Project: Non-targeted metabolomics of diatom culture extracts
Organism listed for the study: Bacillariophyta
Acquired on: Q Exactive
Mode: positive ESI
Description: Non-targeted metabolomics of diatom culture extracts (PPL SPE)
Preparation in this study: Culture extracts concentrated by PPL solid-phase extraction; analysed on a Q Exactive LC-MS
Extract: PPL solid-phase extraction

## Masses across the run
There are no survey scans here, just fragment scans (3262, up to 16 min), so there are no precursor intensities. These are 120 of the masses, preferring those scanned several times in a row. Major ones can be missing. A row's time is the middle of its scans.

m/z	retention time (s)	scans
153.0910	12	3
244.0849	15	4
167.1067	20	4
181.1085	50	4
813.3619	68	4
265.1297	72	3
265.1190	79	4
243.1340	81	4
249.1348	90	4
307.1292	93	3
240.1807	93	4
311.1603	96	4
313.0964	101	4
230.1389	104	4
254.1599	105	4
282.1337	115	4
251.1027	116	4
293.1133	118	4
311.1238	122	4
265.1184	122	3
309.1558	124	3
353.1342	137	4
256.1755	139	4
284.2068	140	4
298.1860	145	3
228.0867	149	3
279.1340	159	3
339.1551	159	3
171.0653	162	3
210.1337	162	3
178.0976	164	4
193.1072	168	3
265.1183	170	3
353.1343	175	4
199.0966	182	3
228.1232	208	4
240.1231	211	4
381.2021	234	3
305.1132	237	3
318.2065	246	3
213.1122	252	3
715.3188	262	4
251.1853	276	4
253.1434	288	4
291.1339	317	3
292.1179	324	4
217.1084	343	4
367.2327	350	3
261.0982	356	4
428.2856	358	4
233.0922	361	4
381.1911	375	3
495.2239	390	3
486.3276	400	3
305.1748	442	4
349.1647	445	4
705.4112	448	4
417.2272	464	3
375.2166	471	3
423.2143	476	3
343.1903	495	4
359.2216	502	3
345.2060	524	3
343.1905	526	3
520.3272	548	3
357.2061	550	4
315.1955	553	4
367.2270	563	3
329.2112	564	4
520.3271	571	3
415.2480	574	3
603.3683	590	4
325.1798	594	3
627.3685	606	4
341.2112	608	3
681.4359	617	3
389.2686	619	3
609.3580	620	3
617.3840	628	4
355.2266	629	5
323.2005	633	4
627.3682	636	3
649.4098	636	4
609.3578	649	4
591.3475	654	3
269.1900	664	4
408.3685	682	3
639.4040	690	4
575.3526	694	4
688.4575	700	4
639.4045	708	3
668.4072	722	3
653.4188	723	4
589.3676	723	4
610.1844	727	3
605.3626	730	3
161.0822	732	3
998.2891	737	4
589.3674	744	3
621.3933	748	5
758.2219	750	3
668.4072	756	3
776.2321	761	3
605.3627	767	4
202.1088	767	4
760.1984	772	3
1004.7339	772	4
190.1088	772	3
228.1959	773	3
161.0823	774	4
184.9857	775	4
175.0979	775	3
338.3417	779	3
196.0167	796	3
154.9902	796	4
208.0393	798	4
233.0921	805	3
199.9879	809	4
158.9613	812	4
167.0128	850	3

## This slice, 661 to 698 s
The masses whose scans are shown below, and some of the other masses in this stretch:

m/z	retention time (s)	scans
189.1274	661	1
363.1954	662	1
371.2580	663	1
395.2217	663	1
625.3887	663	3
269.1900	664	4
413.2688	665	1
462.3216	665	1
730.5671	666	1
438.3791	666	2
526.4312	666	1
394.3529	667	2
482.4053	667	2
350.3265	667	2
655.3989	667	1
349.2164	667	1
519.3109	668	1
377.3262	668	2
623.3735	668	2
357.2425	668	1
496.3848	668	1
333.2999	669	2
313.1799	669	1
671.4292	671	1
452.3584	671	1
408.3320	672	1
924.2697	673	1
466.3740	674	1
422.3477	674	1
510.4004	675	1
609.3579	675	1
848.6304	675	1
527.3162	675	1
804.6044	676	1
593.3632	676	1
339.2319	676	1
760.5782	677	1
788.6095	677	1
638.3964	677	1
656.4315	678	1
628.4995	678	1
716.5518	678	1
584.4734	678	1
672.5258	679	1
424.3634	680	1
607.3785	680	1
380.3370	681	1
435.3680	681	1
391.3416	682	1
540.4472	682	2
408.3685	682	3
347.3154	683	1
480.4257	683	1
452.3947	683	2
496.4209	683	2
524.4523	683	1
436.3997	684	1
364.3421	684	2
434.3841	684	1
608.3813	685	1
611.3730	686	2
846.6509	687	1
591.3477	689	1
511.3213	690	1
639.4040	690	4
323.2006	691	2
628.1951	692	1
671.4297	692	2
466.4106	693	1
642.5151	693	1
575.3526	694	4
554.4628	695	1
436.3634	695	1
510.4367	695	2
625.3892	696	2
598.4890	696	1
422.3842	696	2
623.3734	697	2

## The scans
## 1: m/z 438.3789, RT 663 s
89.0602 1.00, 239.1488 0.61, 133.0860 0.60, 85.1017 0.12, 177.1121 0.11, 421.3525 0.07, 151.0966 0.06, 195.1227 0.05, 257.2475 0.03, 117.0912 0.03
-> C23H52NO6+; most likely C23H48O6 as [M+NH4]+. No structure assigned. Class: Organooxygen compounds.
Annotated peaks: m/z 85.1017 C6H13+; m/z 151.0966 C6H15O4+; m/z 195.1227 C8H19O5+; m/z 239.1488 C10H23O6+; m/z 421.3525 C23H49O6+

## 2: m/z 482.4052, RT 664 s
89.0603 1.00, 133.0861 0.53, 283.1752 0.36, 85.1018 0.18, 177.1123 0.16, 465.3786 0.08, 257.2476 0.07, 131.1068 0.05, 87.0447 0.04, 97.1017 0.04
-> C25H56NO7+; most likely C25H52O7 as [M+NH4]+. No structure assigned. Class: Organooxygen compounds.
Annotated peaks: m/z 85.1018 C6H13+; m/z 87.0447 C4H7O2+; m/z 131.1068 C7H15O2+; m/z 257.2476 C16H33O2+; m/z 283.1752 C12H27O7+; m/z 465.3786 C25H53O7+

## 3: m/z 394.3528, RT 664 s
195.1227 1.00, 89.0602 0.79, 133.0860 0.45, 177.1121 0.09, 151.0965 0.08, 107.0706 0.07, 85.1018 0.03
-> C21H48NO5+; most likely C21H44O5 as [M+NH4]+. No structure assigned. Class: Organooxygen compounds.
Annotated peaks: m/z 107.0706 C4H11O3+; m/z 151.0965 C6H15O4+; m/z 195.1227 C8H19O5+
Chance of each structure for C21H44O5 [M+NH4]+: 2-[2-[2-(2-tridecoxyethoxy)ethoxy]ethoxy]ethanol, CCCCCCCCCCCCCOCCOCCOCCOCCO, p=0.13; 2-[2-[2-(2-tridecan-7-yloxyethoxy)ethoxy]ethoxy]ethanol, CCCCCCC(CCCCCC)OCCOCCOCCOCCO, p=0.06; CCCCCCCCCCCC(C)OCCOCCOCCOCCO (in silico), p=0.04; none of these, p=0.77

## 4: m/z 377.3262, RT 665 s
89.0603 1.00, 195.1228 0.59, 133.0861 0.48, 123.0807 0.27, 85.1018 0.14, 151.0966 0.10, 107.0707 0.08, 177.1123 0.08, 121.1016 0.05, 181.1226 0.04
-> Comes out with scan 3, and the two masses fit one molecule, C21H44O5, as [M+NH4]+ there and [M+H]+ here. [M+H]+ of C21H44O5; a weak lead is 2-[2-[2-(2-tridecoxyethoxy)ethoxy]ethoxy]ethanol, CCCCCCCCCCCCCOCCOCCOCCOCCO or something close to it. Class: Organooxygen compounds.
Annotated peaks: m/z 85.1018 C6H13+; m/z 107.0707 C4H11O3+; m/z 151.0966 C6H15O4+; m/z 181.1226 C11H17O2+; m/z 195.1228 C8H19O5+

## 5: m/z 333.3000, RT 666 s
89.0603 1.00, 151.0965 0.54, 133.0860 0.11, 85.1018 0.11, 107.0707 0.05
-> [M+H]+ of C19H40O4; a weak lead is 2-[2-(2-tridecoxyethoxy)ethoxy]ethanol, CCCCCCCCCCCCCOCCOCCOCCO or something close to it. Class: Organooxygen compounds.
Annotated peaks: m/z 85.1018 C6H13+; m/z 107.0707 C4H11O3+; m/z 151.0965 C6H15O4+

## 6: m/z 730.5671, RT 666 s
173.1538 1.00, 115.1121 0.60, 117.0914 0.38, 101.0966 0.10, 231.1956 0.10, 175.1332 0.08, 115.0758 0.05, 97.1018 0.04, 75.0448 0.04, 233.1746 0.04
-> C37H80NO12+; most likely C37H76O12 as [M+NH4]+. No structure assigned. Class: Organooxygen compounds.
Annotated peaks: m/z 97.1018 C7H13+; m/z 101.0966 C6H13O+; m/z 115.0758 C6H11O2+; m/z 115.1121 C7H15O+; m/z 117.0914 C6H13O2+; m/z 173.1538 C10H21O2+; m/z 175.1332 C9H19O3+; m/z 231.1956 C13H27O3+
Chance of each structure for C37H76O12 [M+NH4]+: CCCCOCC(C)OCC(C)OCC(C)OCC(C)OCC(C)OCC(C)OCC(C)OCC(C)OCC(C)OCC(C)OCC(C)O, p=0.38; CCCCOC(C)COC(C)COC(C)COC(C)COC(C)COC(C)COC(C)COC(C)COC(C)COC(C)COC(C)CO, p=0.13; CCCCOCCCOCCCOCCCOCCCOCCCOCCCOCCCOCCCOCCCOCCCOCCCO, p=0.03; none of these, p=0.46

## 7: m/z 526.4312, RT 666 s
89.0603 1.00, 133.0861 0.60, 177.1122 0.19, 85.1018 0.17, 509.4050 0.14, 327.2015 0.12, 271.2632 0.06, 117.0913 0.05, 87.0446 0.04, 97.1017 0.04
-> C27H60NO8+; most likely C27H56O8 as [M+NH4]+. No structure assigned. Class: Organooxygen compounds.
Annotated peaks: m/z 85.1018 C6H13+; m/z 87.0446 C4H7O2+; m/z 117.0913 C6H13O2+; m/z 271.2632 C17H35O2+; m/z 327.2015 C14H31O8+; m/z 509.4050 C27H57O8+
Chance of each structure for C27H56O8 [M+NH4]+: CCCCCCCCCCCCCOCCOCCOCCOCCOCCOCCOCCO, p=0.19; CCCCCCCCCCCC(C)OCCOCCOCCOCCOCCOCCOCCO (in silico), p=0.10; none of these, p=0.71

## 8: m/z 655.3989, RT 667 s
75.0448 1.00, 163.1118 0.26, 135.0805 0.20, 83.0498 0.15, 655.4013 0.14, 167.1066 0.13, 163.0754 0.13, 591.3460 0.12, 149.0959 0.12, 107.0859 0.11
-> Fragments with one fitting formula: 163.1118 C11H15O+, 107.0859 C8H11+. No confident formula. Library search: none.

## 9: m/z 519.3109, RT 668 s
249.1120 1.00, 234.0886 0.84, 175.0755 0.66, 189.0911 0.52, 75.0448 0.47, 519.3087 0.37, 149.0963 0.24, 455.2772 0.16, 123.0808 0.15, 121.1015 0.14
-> Candidate ion formulas, none certain: C33H43O5+, score 0.70. If C33H43O5+: assigned ions: 249.1120 C14H17O4+, 189.0911 C12H13O2+, 175.0755 C11H11O2+, 75.0448 C3H7O2+. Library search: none.

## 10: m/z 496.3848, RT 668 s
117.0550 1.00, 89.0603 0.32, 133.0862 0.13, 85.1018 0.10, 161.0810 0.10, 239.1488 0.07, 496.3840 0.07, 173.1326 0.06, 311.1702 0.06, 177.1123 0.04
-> Likely CCCCCCCCCCCCOCCOCCOCCOCCOCCOCC(=O)OC or a close isomer (C25H50O8, [M+NH4]+). Class: Carboxylic acids and derivatives.
Annotated peaks: m/z 85.1018 C6H13+; m/z 89.0603 C4H9O2+; m/z 117.0550 C5H9O3+; m/z 161.0810 C7H13O4+; m/z 173.1326 C13H17+; m/z 177.1123 C8H17O4+; m/z 239.1488 C10H23O6+; m/z 311.1702 C13H27O8+; m/z 496.3840 C25H54NO8+ (precursor)

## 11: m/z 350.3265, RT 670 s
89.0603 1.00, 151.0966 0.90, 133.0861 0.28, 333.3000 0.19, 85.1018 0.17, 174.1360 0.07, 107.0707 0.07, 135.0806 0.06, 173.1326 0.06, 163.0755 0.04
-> Elutes with scan 5, and the two masses fit one molecule, C19H40O4, as [M+H]+ there and [M+NH4]+ here. [M+NH4]+ of C19H40O4; a weak lead is 2-[2-(2-tridecoxyethoxy)ethoxy]ethanol, CCCCCCCCCCCCCOCCOCCOCCO or something close to it. Class: Organooxygen compounds.
Annotated peaks: m/z 85.1018 C6H13+; m/z 107.0707 C4H11O3+; m/z 151.0966 C6H15O4+; m/z 333.3000 C19H41O4+

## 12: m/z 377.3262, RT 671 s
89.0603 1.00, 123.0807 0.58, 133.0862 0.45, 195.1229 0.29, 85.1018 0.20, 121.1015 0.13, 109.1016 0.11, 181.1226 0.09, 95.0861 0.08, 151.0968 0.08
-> Comes out with scan 3, and together they fit one molecule, C21H44O5, as [M+NH4]+ there and [M+H]+ here. [M+H]+ of C21H44O5; a weak lead is 2-[2-[2-(2-tridecoxyethoxy)ethoxy]ethoxy]ethanol, CCCCCCCCCCCCCOCCOCCOCCOCCO or something close to it. Class: Organooxygen compounds.
Annotated peaks: m/z 85.1018 C6H13+; m/z 95.0861 C7H11+; m/z 109.1016 C8H13+; m/z 151.0968 C6H15O4+; m/z 181.1226 C11H17O2+; m/z 195.1229 C8H19O5+

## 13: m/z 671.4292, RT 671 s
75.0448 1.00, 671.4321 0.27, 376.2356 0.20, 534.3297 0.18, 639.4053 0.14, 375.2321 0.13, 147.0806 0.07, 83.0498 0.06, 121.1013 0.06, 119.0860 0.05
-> Fragments with one fitting formula: 119.0860 C9H11+. No confident formula. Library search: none.

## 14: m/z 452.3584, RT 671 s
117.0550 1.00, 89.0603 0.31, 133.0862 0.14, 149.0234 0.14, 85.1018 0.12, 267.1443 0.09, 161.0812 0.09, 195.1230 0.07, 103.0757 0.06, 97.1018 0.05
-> [M+NH4]+ of C23H46O7; a weak lead is CCCCCCCCCCCCOCCOCCOCCOCCOCC(=O)OC or something close to it. Class: Carboxylic acids and derivatives.
Annotated peaks: m/z 85.1018 C6H13+; m/z 89.0603 C4H9O2+; m/z 97.1018 C7H13+; m/z 103.0757 C5H11O2+; m/z 117.0550 C5H9O3+; m/z 161.0812 C7H13O4+; m/z 195.1230 C8H19O5+; m/z 267.1443 C11H23O7+

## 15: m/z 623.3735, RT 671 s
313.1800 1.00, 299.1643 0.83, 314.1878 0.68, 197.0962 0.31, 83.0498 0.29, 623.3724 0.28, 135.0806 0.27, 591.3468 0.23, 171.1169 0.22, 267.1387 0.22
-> Losses from the precursor: CH4O to 591.3468. Candidate ion formulas, none certain: C41H51O5+, score 0.56. Top candidate: [M+H]+ of C41H50O5. If C41H51O5+: assigned ions: 591.3468 C40H47O4+, 313.1800 C20H25O3+, 299.1643 C19H23O3+, 267.1387 C18H19O2+, 197.0962 C14H13O+, 171.1169 C13H15+, 83.0498 C5H7O+. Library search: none.

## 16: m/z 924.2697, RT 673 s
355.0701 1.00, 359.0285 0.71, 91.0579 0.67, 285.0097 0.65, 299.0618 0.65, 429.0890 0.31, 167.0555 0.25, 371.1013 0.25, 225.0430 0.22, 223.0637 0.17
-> Likely siloxane background ion.

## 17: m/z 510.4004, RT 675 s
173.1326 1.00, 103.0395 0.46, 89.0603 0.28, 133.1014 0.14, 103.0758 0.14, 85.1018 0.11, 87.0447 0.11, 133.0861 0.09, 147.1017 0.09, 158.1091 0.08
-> C26H56NO8+; most likely C26H52O8 as [M+NH4]+. No structure assigned. Class: Carboxylic acids and derivatives. A better scan would help confirm this.
Annotated peaks: m/z 85.1018 C6H13+; m/z 87.0447 C4H7O2+; m/z 89.0603 C4H9O2+; m/z 103.0395 C4H7O3+; m/z 103.0758 C5H11O2+; m/z 147.1017 C7H15O3+; m/z 173.1326 C13H17+
Chance of each structure for C26H52O8 [M+NH4]+: CCCCCCCCCCCCCOCCOCCOCCOCCOCCOCC(=O)OC, p=0.42; none of these, p=0.58

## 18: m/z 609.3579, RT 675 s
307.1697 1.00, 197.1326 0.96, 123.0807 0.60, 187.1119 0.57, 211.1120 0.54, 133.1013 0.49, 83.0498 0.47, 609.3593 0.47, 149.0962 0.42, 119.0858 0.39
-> Candidate ion formulas, none certain: C40H49O5+, score 0.64. Top candidate: [M+H]+ of C40H48O5. If C40H49O5+: peaks explained: 307.1697 C21H23O2+, 211.1120 C15H15O+, 197.1326 C15H17+, 187.1119 C13H15O+, 119.0858 C9H11+, 83.0498 C5H7O+. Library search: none.

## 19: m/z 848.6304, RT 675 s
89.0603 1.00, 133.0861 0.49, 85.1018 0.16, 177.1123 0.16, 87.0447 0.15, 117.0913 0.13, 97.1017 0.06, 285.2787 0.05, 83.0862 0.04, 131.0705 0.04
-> C42H90NO15+; most likely C42H86O15 as [M+NH4]+. No structure assigned. Class: Organooxygen compounds.
Annotated peaks: m/z 83.0862 C6H11+; m/z 85.1018 C6H13+; m/z 87.0447 C4H7O2+; m/z 89.0603 C4H9O2+; m/z 97.1017 C7H13+; m/z 117.0913 C6H13O2+; m/z 177.1123 C8H17O4+; m/z 285.2787 C18H37O2+
Chance of each structure for C42H86O15 [M+NH4]+: CCCCCCCCCCCCCCOCCOCCOCCOCCOCCOCCOCCOCCOCCOCCOCCOCCOCCOCCO, p=0.47; none of these, p=0.53

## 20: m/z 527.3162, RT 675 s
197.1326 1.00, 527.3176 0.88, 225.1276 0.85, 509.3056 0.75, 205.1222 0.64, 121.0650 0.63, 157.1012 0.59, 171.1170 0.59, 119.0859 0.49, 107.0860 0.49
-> Losses from the precursor: H2O to 509.3056. Candidate ion formulas, none certain: C35H43O4+, score 0.88. If C35H43O4+: fragments: 509.3056 C35H41O3+, 225.1276 C16H17O+, 205.1222 C13H17O2+, 197.1326 C15H17+, 171.1170 C13H15+, 157.1012 C12H13+, 121.0650 C8H9O+, 119.0859 C9H11+, 107.0860 C8H11+. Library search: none.

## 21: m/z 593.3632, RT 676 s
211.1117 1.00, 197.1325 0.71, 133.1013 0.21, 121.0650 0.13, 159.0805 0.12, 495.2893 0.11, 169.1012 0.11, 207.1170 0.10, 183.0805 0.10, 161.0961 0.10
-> Tentative composition C40H49O4+.
Annotated peaks: m/z 121.0650 C8H9O+; m/z 159.0805 C11H11O+; m/z 161.0961 C11H13O+; m/z 169.1012 C13H13+; m/z 183.0805 C13H11O+; m/z 197.1325 C15H17+; m/z 207.1170 C16H15+; m/z 211.1117 C15H15O+; m/z 495.2893 C34H39O3+

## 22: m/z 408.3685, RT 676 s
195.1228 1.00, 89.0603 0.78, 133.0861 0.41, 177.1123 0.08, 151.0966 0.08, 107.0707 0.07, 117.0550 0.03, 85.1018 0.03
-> [M+NH4]+ of C22H46O5; a weak lead is 2-[2-[2-(2-tetradecoxyethoxy)ethoxy]ethoxy]ethanol, CCCCCCCCCCCCCCOCCOCCOCCOCCO or something close to it. Class: Organooxygen compounds.
Annotated peaks: m/z 107.0707 C4H11O3+; m/z 151.0966 C6H15O4+; m/z 195.1228 C8H19O5+

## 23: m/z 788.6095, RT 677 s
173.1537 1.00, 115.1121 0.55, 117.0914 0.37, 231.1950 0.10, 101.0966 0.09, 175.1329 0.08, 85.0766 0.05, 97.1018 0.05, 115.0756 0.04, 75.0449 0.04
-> C40H86NO13+; most likely C40H82O13 as [M+NH4]+. No structure assigned. Class: Organooxygen compounds.
Annotated peaks: m/z 75.0449 C3H7O2+; m/z 97.1018 C7H13+; m/z 101.0966 C6H13O+; m/z 115.0756 C6H11O2+; m/z 115.1121 C7H15O+; m/z 117.0914 C6H13O2+; m/z 173.1537 C10H21O2+; m/z 175.1329 C9H19O3+; m/z 231.1950 C13H27O3+
Chance of each structure for C40H82O13 [M+NH4]+: CCCCOCC(C)OCC(C)OCC(C)OCC(C)OCC(C)OCC(C)OCC(C)OCC(C)OCC(C)OCC(C)OCC(C)OCC(C)O, p=0.49; CCCCOC(C)COC(C)COC(C)COC(C)COC(C)COC(C)COC(C)COC(C)COC(C)COC(C)COC(C)COC(C)CO, p=0.15; none of these, p=0.36

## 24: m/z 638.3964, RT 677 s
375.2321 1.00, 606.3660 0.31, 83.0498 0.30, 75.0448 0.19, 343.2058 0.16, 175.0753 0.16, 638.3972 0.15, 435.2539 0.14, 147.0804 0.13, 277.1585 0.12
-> No confident formula. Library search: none.

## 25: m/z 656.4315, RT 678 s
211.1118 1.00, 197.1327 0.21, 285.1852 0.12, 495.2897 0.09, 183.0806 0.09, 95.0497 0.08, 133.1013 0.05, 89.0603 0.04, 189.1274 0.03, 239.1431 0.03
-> Candidate ion formulas, none certain: C42H58NO5+, score 0.55. If C42H58NO5+: fragments: 495.2897 C34H39O3+, 285.1852 C19H25O2+, 211.1118 C15H15O+, 197.1327 C15H17+, 183.0806 C13H11O+, 95.0497 C6H7O+. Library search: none.

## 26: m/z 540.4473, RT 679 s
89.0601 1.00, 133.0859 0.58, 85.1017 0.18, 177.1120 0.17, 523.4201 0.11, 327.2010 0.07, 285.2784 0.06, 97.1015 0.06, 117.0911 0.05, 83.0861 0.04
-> [M+NH4]+ of C28H58O8; a weak lead is CCCCCCCCCCCCCCOCCOCCOCCOCCOCCOCCOCCO or something close to it. Class: Organooxygen compounds.
Annotated peaks: m/z 83.0861 C6H11+; m/z 85.1017 C6H13+; m/z 97.1015 C7H13+; m/z 117.0911 C6H13O2+; m/z 285.2784 C18H37O2+; m/z 327.2010 C14H31O8+; m/z 523.4201 C28H59O8+

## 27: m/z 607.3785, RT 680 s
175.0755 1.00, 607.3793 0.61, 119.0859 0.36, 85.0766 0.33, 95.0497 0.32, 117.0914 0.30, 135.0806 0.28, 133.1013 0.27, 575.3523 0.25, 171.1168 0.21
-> Losses from the precursor: CH4O to 575.3523. Fragments with one fitting formula: 171.1168 C13H15+, 119.0859 C9H11+, 117.0914 C6H13O2+, 95.0497 C6H7O+. No confident formula. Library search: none.

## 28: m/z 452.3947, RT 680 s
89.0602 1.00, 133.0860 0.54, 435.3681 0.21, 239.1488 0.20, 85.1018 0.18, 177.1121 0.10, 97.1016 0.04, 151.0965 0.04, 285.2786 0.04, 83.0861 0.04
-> Likely CCCCCCCCCCCCCCOCCOCCOCCOCCOCCO or a close isomer (C24H50O6, [M+NH4]+). Class: Organooxygen compounds.
Annotated peaks: m/z 85.1018 C6H13+; m/z 97.1016 C7H13+; m/z 151.0965 C6H15O4+; m/z 239.1488 C10H23O6+; m/z 435.3681 C24H51O6+

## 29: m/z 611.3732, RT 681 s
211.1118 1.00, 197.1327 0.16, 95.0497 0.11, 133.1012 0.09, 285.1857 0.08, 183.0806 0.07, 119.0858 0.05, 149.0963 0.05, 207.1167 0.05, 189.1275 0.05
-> Likely siloxane background ion. A better scan would help confirm this.

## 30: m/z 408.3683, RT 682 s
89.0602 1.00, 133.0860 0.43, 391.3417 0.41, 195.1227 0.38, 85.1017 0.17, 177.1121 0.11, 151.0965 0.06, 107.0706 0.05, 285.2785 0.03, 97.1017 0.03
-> [M+NH4]+ of C22H46O5; a weak lead is 2-[2-[2-(2-tetradecoxyethoxy)ethoxy]ethoxy]ethanol, CCCCCCCCCCCCCCOCCOCCOCCOCCO or something close to it. Class: Organooxygen compounds.
Annotated peaks: m/z 85.1017 C6H13+; m/z 107.0706 C4H11O3+; m/z 151.0965 C6H15O4+; m/z 195.1227 C8H19O5+; m/z 391.3417 C22H47O5+

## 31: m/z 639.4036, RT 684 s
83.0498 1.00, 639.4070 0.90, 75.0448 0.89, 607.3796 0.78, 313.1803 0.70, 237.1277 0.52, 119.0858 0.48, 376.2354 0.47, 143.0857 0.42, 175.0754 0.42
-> Fragments with one fitting formula: 143.0857 C11H11+, 119.0858 C9H11+. No confident formula. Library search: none.

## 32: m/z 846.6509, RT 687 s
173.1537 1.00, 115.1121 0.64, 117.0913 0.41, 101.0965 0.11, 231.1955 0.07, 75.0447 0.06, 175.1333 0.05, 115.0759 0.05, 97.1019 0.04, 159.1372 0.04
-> C43H92NO14+; most likely C43H88O14 as [M+NH4]+. No structure assigned. Class: Organooxygen compounds.
Annotated peaks: m/z 75.0447 C3H7O2+; m/z 101.0965 C6H13O+; m/z 115.0759 C6H11O2+; m/z 115.1121 C7H15O+; m/z 117.0913 C6H13O2+; m/z 173.1537 C10H21O2+; m/z 175.1333 C9H19O3+; m/z 231.1955 C13H27O3+
Chance of each structure for C43H88O14 [M+NH4]+: CCCCOCC(C)OCC(C)OCC(C)OCC(C)OCC(C)OCC(C)OCC(C)OCC(C)OCC(C)OCC(C)OCC(C)OCC(C)OCC(C)O (in silico), p=0.17; CCCCOC(C)COC(C)COC(C)COC(C)COC(C)COC(C)COC(C)COC(C)COC(C)COC(C)COC(C)COC(C)COC(C)CO, p=0.09; none of these, p=0.74

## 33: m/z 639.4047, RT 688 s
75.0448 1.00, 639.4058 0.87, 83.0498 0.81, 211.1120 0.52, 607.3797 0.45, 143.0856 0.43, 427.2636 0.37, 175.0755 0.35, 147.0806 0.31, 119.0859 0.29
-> Losses from the precursor: CH4O to 607.3797. Fragments with one fitting formula: 143.0856 C11H11+, 119.0859 C9H11+. No confident formula. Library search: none.

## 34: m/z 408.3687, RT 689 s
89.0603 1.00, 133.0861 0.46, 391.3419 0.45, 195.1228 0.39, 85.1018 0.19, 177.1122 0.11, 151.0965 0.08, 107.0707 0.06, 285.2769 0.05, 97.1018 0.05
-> [M+NH4]+ of C22H46O5; a weak lead is 2-[2-[2-(2-tetradecoxyethoxy)ethoxy]ethoxy]ethanol, CCCCCCCCCCCCCCOCCOCCOCCOCCO or something close to it. Class: Organooxygen compounds.
Annotated peaks: m/z 85.1018 C6H13+; m/z 97.1018 C7H13+; m/z 107.0707 C4H11O3+; m/z 151.0965 C6H15O4+; m/z 195.1228 C8H19O5+; m/z 391.3419 C22H47O5+

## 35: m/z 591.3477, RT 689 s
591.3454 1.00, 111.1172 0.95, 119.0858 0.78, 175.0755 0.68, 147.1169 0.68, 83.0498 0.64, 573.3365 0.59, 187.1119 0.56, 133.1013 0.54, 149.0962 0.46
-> Candidate ion formulas, none certain: C40H47O4+, score 0.65; C28H51N2O11+, score 0.22. If C40H47O4+: peaks explained: 573.3365 C40H45O3+, 187.1119 C13H15O+, 175.0755 C11H11O2+, 147.1169 C11H15+, 119.0858 C9H11+, 111.1172 C8H15+, 83.0498 C5H7O+. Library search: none.

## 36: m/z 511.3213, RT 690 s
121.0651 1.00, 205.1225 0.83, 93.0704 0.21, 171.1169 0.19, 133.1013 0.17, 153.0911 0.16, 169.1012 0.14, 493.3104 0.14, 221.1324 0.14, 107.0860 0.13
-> Losses from the precursor: H2O to 493.3104. Candidate ion formulas, none certain: C35H43O3+, score 0.86. Top candidate: [M+H]+ of C35H42O3. If C35H43O3+: peaks explained: 493.3104 C35H41O2+, 221.1324 C17H17+, 205.1225 C13H17O2+, 171.1169 C13H15+, 169.1012 C13H13+, 153.0911 C9H13O2+, 121.0651 C8H9O+, 107.0860 C8H11+, 93.0704 C7H9+. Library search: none.

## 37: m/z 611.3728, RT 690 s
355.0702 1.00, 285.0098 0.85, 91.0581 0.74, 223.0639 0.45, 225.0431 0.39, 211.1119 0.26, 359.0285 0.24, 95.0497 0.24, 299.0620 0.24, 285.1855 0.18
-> Likely siloxane background ion.

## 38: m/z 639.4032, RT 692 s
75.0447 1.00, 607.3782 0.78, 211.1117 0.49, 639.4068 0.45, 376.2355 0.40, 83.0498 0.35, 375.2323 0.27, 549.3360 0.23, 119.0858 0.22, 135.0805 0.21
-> Losses from the precursor: CH4O to 607.3782. Fragments with one fitting formula: 119.0858 C9H11+. No confident formula. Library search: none.

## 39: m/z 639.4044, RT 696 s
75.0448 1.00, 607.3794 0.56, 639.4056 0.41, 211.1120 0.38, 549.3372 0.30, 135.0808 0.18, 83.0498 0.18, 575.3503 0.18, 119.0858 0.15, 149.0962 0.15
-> Losses from the precursor: CH4O to 607.3794. Fragments with one fitting formula: 119.0858 C9H11+. No confident formula. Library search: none.

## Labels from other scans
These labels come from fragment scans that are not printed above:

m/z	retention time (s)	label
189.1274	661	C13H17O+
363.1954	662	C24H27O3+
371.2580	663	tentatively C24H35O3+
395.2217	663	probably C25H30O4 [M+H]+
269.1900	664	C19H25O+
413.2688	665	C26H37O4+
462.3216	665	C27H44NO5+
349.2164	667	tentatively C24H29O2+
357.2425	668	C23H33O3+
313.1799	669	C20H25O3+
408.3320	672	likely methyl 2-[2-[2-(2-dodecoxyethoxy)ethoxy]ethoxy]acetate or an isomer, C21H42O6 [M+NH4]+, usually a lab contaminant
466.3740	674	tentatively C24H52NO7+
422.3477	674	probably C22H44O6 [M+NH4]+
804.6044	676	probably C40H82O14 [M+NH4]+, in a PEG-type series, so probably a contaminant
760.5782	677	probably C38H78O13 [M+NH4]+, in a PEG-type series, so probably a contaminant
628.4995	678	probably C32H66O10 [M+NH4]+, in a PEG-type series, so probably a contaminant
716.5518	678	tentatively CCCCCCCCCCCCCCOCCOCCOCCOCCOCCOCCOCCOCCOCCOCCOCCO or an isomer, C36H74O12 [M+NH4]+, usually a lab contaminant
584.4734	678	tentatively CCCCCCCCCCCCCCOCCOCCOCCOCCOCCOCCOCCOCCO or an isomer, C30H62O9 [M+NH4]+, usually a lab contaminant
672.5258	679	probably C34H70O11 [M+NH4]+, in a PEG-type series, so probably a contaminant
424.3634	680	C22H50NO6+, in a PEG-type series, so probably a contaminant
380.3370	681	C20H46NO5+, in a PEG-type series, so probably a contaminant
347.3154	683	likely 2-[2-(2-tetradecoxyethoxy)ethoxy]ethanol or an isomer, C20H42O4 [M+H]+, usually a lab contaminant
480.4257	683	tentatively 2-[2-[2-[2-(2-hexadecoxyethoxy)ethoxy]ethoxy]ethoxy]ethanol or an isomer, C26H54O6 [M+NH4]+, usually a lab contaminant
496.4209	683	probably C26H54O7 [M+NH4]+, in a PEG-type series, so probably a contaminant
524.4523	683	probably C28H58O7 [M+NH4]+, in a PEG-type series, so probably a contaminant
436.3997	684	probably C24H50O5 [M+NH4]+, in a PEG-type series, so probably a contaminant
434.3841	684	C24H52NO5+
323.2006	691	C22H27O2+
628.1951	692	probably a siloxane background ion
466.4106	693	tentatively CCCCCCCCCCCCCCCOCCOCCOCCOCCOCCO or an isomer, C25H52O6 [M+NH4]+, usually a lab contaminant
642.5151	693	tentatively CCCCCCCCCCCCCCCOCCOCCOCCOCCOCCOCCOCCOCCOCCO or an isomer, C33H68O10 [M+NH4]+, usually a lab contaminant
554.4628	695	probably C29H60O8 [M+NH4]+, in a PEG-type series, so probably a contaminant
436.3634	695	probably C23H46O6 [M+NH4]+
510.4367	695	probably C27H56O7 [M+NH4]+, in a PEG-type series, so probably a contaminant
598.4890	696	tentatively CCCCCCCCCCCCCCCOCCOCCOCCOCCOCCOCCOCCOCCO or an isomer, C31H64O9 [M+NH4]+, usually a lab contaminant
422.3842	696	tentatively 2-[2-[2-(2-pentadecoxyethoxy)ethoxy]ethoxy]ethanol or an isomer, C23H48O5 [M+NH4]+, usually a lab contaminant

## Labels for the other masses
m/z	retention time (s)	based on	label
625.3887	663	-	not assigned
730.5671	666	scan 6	probably C37H76O12 [M+NH4]+
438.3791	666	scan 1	probably C23H48O6 [M+NH4]+, in a PEG-type series, so probably a contaminant
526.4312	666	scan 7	probably C27H56O8 [M+NH4]+, in a PEG-type series, so probably a contaminant
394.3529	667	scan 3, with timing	probably [M+NH4]+ of the molecule that gives 377.3262 (C21H44O5), usually a lab contaminant
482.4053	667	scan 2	probably C25H52O7 [M+NH4]+, in a PEG-type series, so probably a contaminant
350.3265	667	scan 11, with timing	probably [M+NH4]+ of the molecule that gives 333.2999 (tentatively 2-[2-(2-tridecoxyethoxy)ethoxy]ethanol or an isomer), usually a lab contaminant
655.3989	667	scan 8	not assigned
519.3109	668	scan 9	not assigned
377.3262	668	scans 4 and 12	tentatively 2-[2-[2-(2-tridecoxyethoxy)ethoxy]ethoxy]ethanol or an isomer, C21H44O5 [M+H]+, usually a lab contaminant
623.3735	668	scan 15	not assigned
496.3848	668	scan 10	likely CCCCCCCCCCCCOCCOCCOCCOCCOCCOCC(=O)OC or an isomer, C25H50O8 [M+NH4]+, usually a lab contaminant
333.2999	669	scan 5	tentatively 2-[2-(2-tridecoxyethoxy)ethoxy]ethanol or an isomer, C19H40O4 [M+H]+, usually a lab contaminant
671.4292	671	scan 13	not assigned
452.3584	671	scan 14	tentatively CCCCCCCCCCCCOCCOCCOCCOCCOCC(=O)OC or an isomer, C23H46O7 [M+NH4]+, usually a lab contaminant
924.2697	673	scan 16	probably a siloxane background ion
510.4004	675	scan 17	probably C26H52O8 [M+NH4]+
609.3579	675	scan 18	not assigned
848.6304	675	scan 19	probably C42H86O15 [M+NH4]+, in a PEG-type series, so probably a contaminant
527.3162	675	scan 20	not assigned
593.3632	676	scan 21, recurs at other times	tentatively C40H49O4+ (perhaps background, or a peak's tail)
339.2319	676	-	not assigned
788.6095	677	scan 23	probably C40H82O13 [M+NH4]+
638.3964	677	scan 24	not assigned
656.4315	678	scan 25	not assigned
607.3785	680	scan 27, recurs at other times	not assigned (perhaps background, or a peak's tail)
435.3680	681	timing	probably [M+H]+ of the molecule that gives 452.3947 (likely CCCCCCCCCCCCCCOCCOCCOCCOCCOCCO or an isomer), usually a lab contaminant
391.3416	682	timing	probably [M+H]+ of the molecule that gives 408.3685 (C22H46O5), usually a lab contaminant
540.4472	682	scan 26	tentatively CCCCCCCCCCCCCCOCCOCCOCCOCCOCCOCCOCCO or an isomer, C28H58O8 [M+NH4]+, usually a lab contaminant
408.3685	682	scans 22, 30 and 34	tentatively 2-[2-[2-(2-tetradecoxyethoxy)ethoxy]ethoxy]ethanol or an isomer, C22H46O5 [M+NH4]+, usually a lab contaminant
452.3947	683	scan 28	likely CCCCCCCCCCCCCCOCCOCCOCCOCCOCCO or an isomer, C24H50O6 [M+NH4]+, usually a lab contaminant
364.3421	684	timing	probably [M+NH4]+ of the molecule that gives 347.3154 (likely 2-[2-(2-tetradecoxyethoxy)ethoxy]ethanol or an isomer), usually a lab contaminant
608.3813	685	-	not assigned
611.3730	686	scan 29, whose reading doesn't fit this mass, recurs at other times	not assigned (perhaps background, or a peak's tail)
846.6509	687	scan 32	probably C43H88O14 [M+NH4]+
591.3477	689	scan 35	not assigned
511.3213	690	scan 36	not assigned
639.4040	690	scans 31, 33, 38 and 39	not assigned
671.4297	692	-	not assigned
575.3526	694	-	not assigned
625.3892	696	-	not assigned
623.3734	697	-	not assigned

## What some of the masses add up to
- At 668 s, 2 masses probably come from one molecule, tentatively 2-[2-[2-(2-tridecoxyethoxy)ethoxy]ethoxy]ethanol or an isomer (C21H44O5), usually a lab contaminant: 377.3262 [M+H]+ and 394.3529 [M+NH4]+.
- At 669 s, 2 masses probably come from one molecule, tentatively 2-[2-(2-tridecoxyethoxy)ethoxy]ethanol or an isomer (C19H40O4), usually a lab contaminant: 333.2999 [M+H]+ and 350.3265 [M+NH4]+.
- At 682 s, 2 masses probably come from one molecule, tentatively 2-[2-[2-(2-tetradecoxyethoxy)ethoxy]ethoxy]ethanol or an isomer (C22H46O5), usually a lab contaminant: 408.3685 [M+NH4]+ and 391.3416 [M+H]+.
- At 683 s, 2 masses probably come from one molecule, likely 2-[2-(2-tetradecoxyethoxy)ethoxy]ethanol or an isomer (C20H42O4), usually a lab contaminant: 347.3154 [M+H]+ and 364.3421 [M+NH4]+.
- At 683 s, 2 masses probably come from one molecule, likely CCCCCCCCCCCCCCOCCOCCOCCOCCOCCO or an isomer (C24H50O6), usually a lab contaminant: 452.3947 [M+NH4]+ and 435.3680 [M+H]+.